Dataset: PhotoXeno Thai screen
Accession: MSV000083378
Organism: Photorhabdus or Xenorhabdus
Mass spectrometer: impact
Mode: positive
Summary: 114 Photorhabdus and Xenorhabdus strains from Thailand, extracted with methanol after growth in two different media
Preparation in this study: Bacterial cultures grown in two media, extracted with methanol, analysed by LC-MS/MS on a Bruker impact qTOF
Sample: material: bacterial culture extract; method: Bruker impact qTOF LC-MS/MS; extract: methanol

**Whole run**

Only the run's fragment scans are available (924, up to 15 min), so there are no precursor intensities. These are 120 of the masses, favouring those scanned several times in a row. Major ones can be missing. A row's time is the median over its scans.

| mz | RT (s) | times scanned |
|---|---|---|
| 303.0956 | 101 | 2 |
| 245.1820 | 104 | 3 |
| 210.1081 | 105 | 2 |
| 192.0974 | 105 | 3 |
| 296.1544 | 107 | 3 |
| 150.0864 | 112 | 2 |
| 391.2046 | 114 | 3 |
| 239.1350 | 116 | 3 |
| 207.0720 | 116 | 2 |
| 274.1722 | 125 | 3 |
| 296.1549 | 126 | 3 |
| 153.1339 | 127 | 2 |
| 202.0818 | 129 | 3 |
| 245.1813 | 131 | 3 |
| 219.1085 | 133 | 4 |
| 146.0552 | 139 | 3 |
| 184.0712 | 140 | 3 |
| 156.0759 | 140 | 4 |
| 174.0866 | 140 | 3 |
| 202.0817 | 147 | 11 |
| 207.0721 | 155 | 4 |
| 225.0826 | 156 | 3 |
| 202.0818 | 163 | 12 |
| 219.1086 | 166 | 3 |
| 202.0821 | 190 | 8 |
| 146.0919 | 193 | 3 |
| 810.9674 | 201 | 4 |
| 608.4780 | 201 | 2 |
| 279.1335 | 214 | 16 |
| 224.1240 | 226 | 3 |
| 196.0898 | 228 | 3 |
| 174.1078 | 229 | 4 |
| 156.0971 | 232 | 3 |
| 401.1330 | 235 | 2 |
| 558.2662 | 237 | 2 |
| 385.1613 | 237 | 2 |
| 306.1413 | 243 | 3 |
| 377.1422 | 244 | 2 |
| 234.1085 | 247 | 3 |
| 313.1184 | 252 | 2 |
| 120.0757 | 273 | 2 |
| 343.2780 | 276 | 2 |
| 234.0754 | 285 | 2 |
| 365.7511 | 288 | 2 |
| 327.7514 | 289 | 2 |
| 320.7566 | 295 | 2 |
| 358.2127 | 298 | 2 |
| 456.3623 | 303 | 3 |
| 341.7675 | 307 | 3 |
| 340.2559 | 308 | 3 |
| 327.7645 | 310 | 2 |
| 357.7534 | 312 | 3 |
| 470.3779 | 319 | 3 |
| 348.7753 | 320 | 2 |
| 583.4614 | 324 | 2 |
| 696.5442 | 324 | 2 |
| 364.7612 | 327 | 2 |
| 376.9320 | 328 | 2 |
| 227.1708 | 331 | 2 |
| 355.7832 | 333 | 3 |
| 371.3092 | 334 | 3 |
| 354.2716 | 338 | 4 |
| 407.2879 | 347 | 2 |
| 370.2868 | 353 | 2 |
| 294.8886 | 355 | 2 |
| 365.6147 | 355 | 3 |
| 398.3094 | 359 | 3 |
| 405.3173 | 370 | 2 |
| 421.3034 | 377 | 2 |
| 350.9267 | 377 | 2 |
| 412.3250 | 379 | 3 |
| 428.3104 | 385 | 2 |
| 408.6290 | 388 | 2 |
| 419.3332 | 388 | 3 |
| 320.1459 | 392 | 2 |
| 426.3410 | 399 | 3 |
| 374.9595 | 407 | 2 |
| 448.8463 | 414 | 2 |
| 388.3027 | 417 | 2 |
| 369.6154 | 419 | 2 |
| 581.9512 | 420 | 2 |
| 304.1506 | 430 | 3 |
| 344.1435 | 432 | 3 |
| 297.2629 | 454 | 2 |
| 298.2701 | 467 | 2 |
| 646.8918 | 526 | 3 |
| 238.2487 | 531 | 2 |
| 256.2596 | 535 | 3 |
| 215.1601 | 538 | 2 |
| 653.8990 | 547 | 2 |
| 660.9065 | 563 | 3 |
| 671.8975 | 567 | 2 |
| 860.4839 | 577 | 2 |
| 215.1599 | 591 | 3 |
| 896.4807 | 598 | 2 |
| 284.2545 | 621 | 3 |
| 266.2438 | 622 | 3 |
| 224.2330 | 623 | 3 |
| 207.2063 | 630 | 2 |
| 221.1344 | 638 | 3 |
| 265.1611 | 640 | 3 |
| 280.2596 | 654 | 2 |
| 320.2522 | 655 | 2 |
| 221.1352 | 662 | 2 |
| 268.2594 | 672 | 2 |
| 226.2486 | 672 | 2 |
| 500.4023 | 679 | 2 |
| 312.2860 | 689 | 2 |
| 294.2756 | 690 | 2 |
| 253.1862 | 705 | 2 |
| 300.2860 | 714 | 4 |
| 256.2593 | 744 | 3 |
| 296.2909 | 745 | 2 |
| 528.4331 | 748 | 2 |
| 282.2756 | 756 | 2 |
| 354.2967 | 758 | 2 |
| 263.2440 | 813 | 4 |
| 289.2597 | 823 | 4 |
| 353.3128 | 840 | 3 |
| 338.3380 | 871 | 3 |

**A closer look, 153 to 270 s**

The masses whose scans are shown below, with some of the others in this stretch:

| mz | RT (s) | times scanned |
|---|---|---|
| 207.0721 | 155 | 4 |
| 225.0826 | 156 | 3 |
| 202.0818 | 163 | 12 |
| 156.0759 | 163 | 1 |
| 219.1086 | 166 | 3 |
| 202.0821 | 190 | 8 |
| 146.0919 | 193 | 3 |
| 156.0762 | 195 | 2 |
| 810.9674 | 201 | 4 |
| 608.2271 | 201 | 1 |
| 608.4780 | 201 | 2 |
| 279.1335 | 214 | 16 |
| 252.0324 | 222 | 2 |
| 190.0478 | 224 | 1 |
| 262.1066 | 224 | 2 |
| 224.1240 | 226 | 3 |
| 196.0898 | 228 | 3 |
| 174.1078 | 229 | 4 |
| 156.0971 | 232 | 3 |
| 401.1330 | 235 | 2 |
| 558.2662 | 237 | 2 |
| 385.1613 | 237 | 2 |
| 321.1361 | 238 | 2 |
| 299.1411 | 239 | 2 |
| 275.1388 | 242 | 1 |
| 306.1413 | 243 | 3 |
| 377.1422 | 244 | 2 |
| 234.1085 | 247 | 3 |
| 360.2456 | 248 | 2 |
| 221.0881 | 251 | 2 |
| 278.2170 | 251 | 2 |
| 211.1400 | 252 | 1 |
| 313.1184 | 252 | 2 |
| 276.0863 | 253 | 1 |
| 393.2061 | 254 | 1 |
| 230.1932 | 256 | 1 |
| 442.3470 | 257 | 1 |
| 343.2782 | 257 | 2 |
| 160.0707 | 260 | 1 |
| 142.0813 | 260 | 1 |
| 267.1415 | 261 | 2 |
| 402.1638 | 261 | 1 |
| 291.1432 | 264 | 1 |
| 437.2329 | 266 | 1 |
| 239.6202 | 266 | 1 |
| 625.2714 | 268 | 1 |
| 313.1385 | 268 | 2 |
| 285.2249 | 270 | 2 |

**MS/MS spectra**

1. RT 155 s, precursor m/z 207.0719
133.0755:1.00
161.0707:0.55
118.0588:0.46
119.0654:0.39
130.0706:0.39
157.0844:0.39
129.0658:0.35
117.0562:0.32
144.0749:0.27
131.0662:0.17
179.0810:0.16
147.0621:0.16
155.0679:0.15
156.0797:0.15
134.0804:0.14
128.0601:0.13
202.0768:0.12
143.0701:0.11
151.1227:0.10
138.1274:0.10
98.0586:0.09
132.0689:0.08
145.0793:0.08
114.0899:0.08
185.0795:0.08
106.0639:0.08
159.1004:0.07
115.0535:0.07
No confident match or formula.

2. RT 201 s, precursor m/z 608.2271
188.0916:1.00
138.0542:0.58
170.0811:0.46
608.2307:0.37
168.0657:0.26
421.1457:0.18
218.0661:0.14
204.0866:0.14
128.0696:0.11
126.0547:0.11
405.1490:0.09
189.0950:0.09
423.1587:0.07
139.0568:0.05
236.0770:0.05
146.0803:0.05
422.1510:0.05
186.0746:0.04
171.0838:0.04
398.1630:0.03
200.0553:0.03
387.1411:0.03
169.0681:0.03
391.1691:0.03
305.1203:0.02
Ion formula C24H38N3O15+; adduct and structure open. Confidence 0.95. Class: Organooxygen compounds.

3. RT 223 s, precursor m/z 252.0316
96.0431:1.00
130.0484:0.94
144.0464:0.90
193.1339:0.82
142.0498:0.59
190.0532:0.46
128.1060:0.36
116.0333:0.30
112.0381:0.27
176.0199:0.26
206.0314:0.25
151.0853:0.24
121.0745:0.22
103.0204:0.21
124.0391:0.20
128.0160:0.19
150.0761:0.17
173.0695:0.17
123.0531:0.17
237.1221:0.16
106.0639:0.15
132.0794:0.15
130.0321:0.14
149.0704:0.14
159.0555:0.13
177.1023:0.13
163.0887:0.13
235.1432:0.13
Formula candidates: C8H14NO4S2+ 0.09. Small ions: 116.0333 C4H6NO3+.

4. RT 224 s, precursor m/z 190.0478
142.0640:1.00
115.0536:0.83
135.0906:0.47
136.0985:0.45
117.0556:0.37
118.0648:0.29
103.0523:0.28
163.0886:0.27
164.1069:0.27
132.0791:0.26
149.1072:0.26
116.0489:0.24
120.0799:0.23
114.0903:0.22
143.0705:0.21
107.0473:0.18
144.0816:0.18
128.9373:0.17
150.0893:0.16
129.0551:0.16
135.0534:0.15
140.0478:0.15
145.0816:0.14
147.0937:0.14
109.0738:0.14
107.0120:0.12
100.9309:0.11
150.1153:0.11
Best ion formula, uncertain: C10H8NO3+. Some main peaks are unassigned, so the spectrum may be mixed.

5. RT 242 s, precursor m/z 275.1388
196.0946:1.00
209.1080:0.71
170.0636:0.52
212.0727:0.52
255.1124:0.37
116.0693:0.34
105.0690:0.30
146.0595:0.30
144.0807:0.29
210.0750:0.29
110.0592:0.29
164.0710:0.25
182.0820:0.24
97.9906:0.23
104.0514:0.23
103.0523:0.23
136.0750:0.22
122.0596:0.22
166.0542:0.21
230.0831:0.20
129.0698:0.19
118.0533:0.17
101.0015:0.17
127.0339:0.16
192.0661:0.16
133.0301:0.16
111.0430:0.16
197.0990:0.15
Formula candidates: C12H23N2O3S+ 0.10. Precursor loses C2H7N to 230.0831. Small ions: 116.0693 C5H10NO2+.

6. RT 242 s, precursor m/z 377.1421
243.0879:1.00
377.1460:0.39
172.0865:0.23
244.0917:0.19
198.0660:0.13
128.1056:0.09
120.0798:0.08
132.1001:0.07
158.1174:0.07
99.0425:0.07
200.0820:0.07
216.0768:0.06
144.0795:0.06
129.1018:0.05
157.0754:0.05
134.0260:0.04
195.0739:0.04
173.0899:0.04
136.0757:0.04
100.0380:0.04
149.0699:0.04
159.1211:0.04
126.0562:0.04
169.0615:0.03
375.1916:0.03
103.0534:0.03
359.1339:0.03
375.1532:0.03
Peaks explained: 243.0879 C12H11N4O2+, 198.0660 C11H8N3O+, 172.0865 C10H10N3+. Likely Riboflavin, Cc1cc2nc3c(=O)[nH]c(=O)nc-3n(CC(O)C(O)C(O)CO)c2cc1C (C17H20N4O6, [M+H]+). Confidence 0.88. Class: Pteridines and derivatives.
Chance of each structure for C17H20N4O6 [M+H]+: Riboflavin, Cc1cc2nc3c(=O)[nH]c(=O)nc-3n(CC(O)C(O)C(O)CO)c2cc1C: 0.88; other: 0.12

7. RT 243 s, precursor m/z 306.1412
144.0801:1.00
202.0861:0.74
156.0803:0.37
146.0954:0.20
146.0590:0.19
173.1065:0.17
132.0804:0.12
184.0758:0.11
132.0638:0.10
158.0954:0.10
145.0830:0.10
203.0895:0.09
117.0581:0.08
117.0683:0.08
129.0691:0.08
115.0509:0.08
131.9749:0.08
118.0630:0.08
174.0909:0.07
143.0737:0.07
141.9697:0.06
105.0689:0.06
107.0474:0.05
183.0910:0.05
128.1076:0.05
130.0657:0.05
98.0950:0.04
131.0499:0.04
Best ion formula, uncertain: C15H20N3O4+. Confidence 0.56.
Chance of each structure for C15H19N3O4 [M+H]+: CC(c1c[nH]c2ccccc12)C(NC(=O)C(N)CO)C(=O)O (in silico): 0.12; other: 0.88

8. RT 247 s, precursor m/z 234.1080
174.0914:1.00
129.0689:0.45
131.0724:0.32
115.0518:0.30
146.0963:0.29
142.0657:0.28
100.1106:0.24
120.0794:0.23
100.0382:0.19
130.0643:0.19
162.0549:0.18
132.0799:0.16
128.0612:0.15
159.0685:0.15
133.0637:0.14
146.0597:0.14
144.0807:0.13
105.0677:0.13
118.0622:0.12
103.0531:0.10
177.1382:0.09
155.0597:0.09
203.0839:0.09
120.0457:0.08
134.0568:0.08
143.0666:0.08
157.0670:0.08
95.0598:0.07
Best ion formula, uncertain: C13H16NO3+. A better scan would help confirm this. Confidence 0.68.

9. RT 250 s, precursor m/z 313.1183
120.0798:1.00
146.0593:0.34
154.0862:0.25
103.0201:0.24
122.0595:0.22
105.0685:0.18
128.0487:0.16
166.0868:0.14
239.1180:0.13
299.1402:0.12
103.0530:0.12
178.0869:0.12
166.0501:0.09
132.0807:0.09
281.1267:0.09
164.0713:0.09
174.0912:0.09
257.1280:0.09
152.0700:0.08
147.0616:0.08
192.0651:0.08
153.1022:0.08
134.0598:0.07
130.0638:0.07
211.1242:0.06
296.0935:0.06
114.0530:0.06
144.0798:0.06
Likely formula C14H20N2O4S ([M+H]+, ion C14H21N2O4S+). A better scan would help confirm this. Confidence 0.71.

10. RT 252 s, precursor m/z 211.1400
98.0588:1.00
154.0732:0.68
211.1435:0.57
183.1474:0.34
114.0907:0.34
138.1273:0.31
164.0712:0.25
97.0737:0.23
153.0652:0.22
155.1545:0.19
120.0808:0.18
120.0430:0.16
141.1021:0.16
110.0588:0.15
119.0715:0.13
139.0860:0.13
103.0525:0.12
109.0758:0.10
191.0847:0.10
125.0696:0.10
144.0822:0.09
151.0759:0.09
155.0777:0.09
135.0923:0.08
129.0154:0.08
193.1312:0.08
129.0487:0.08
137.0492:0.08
Fragment formulas: 183.1474 C10H19N2O+, 138.1273 C9H16N+, 114.0907 C6H12NO+, 98.0588 C5H8NO+. Likely formula C11H18N2O2 ([M+H]+, ion C11H19N2O2+). Confidence 0.78.
Chance of each structure for C11H18N2O2 [M+H]+: Cyclo(proline-leucine), CC(C)CC1NC(=O)C2CCCN2C1=O: 0.20; other: 0.80

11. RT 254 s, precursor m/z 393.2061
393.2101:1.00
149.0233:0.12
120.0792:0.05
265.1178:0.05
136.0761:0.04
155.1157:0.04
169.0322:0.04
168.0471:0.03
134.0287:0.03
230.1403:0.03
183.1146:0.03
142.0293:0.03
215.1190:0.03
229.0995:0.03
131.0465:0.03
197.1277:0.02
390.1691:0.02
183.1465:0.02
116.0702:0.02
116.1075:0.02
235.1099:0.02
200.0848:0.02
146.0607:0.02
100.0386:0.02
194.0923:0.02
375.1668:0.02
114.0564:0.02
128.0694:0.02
Small ions: 116.0702 C5H10NO2+.

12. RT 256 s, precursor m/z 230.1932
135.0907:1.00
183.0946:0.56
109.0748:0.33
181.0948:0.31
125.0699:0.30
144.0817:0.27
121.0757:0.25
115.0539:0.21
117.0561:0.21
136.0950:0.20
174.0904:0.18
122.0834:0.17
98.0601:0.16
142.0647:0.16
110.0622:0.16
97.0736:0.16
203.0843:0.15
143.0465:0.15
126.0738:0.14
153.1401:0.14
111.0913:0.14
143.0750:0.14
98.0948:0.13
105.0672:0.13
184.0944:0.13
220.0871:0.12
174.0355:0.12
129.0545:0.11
Small ions: 98.0948 C6H12N+.

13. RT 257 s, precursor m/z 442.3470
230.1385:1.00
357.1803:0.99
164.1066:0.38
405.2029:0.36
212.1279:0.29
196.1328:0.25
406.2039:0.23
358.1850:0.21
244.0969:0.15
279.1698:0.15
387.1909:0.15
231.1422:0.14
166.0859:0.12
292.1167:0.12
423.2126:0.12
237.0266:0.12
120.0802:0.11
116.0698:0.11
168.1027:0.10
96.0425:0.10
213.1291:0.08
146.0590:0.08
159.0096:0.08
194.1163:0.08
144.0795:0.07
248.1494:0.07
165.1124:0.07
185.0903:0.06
Small ions: 116.0698 C5H10NO2+.

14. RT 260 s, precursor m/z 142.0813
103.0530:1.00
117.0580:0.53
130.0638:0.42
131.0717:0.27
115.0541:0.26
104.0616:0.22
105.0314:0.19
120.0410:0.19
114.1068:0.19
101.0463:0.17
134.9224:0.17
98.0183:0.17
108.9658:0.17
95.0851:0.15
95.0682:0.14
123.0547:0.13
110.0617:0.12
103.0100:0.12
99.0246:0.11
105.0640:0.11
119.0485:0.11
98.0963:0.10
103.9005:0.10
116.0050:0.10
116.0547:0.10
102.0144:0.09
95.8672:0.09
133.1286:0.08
No annotation.

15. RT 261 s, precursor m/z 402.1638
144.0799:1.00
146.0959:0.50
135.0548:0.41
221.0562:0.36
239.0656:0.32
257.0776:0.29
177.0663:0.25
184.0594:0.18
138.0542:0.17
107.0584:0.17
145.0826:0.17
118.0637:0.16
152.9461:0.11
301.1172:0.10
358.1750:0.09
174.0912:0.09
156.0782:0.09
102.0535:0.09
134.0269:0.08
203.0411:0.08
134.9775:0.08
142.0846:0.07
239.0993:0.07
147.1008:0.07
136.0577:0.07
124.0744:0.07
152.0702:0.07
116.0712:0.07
Peaks explained: 239.0656 C10H11N2O5+, 177.0663 C9H9N2O2+, 146.0959 C10H12N+, 135.0548 C7H7N2O+. Best ion formula, uncertain: C20H24N3O6+. Confidence 0.58.
Chance of each structure for C20H23N3O6 [M+H]+: glutamyl-glutamic acid 2-naphthylamide, NC(CCC(=O)O)C(=O)NC(CCC(=O)O)C(=O)Nc1ccc2ccccc2c1: 0.38; other: 0.62

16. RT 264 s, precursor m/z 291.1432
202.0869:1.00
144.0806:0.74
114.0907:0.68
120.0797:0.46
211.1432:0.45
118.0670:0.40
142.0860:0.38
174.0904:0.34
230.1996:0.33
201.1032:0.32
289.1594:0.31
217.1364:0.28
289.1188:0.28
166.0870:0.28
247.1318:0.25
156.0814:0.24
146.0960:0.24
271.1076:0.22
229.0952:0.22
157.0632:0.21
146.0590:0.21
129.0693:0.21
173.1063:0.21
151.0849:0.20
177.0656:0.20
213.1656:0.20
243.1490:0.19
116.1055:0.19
Fragments: 202.0869 C12H12NO2+, 114.0907 C6H12NO+. Best ion formula, uncertain: C14H19N4O3+. Confidence 0.51.

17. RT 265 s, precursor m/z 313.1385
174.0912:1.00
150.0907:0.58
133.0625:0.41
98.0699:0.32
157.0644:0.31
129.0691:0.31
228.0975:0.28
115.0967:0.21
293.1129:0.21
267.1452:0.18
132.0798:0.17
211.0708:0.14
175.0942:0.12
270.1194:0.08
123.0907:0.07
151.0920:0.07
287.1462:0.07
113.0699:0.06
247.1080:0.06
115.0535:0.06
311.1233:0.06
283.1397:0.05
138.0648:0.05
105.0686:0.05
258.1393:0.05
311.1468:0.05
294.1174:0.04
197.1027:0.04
Formula candidates: C14H21N2O6+ 0.11.

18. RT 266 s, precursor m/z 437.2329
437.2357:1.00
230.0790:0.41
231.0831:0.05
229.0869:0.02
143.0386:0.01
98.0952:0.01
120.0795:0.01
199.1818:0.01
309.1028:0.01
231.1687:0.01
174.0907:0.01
Likely Nonaethylene glycol, OCCOCCOCCOCCOCCOCCOCCOCCOCCO or a close isomer (C18H38O10, [M+Na]+). Another ion of the same compound would help confirm this. Confidence 0.75.

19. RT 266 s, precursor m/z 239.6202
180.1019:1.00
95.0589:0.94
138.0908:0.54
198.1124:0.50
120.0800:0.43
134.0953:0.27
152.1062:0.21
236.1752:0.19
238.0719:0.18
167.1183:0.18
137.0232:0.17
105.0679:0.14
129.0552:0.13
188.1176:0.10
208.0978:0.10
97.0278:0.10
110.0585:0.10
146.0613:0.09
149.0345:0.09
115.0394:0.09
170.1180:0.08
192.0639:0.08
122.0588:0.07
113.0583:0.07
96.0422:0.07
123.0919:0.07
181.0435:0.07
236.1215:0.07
Unassigned.

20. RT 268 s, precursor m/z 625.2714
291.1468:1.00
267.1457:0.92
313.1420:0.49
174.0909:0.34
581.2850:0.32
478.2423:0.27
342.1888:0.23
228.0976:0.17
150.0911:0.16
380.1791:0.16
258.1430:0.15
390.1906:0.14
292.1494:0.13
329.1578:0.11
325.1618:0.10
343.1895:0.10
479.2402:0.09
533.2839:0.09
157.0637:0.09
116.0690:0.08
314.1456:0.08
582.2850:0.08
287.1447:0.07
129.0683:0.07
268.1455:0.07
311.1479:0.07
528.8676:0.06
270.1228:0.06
Precursor loses CO2 to 581.2850. Small ions: 116.0690 C5H10NO2+.

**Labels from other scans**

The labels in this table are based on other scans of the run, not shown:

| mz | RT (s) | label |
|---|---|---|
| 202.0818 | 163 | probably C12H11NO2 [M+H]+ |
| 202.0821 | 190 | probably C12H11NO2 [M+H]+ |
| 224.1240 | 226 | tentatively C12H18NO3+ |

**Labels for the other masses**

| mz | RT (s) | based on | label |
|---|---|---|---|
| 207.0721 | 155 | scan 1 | unassigned |
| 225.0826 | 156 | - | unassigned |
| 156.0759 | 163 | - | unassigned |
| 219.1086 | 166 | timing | probably [M+NH4]+ of the molecule that gives 202.0818 (C12H11NO2) |
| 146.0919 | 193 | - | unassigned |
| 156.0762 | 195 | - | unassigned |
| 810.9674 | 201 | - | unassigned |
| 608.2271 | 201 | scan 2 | C24H38N3O15+ |
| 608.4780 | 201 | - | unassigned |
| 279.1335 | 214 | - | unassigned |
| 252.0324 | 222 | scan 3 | unassigned |
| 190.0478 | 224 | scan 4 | tentatively C10H8NO3+ (the spectrum may be mixed) |
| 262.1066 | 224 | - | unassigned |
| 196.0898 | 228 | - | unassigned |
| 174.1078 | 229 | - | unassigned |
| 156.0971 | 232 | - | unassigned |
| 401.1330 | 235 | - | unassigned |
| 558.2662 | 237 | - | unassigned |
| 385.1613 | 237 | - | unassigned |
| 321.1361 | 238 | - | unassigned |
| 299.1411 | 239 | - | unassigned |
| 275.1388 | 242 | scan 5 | unassigned |
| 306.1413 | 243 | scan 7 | tentatively C15H20N3O4+ |
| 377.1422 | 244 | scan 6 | likely Riboflavin, C17H20N4O6 [M+H]+ |
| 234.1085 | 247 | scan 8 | tentatively C13H16NO3+ |
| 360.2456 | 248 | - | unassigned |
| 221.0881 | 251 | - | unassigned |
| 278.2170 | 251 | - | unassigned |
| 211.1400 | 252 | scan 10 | probably C11H18N2O2 [M+H]+ |
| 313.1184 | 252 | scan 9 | probably C14H20N2O4S [M+H]+ |
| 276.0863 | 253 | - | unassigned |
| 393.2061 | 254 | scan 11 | unassigned |
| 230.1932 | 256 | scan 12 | unassigned |
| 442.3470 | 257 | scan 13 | unassigned |
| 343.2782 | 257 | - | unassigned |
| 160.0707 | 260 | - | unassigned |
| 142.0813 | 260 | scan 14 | unassigned |
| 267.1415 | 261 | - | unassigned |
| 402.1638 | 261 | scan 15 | tentatively C20H24N3O6+ |
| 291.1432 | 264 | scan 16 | tentatively C14H19N4O3+ |
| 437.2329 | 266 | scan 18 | likely Nonaethylene glycol or an isomer, C18H38O10 [M+Na]+, usually a lab contaminant |
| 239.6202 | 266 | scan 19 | unassigned |
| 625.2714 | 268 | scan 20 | unassigned |
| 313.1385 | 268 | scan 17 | unassigned |
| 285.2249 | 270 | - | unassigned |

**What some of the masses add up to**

- At 163 s, 2 masses probably come from one molecule, C12H11NO2: 202.0818 [M+H]+ and 219.1086 [M+NH4]+.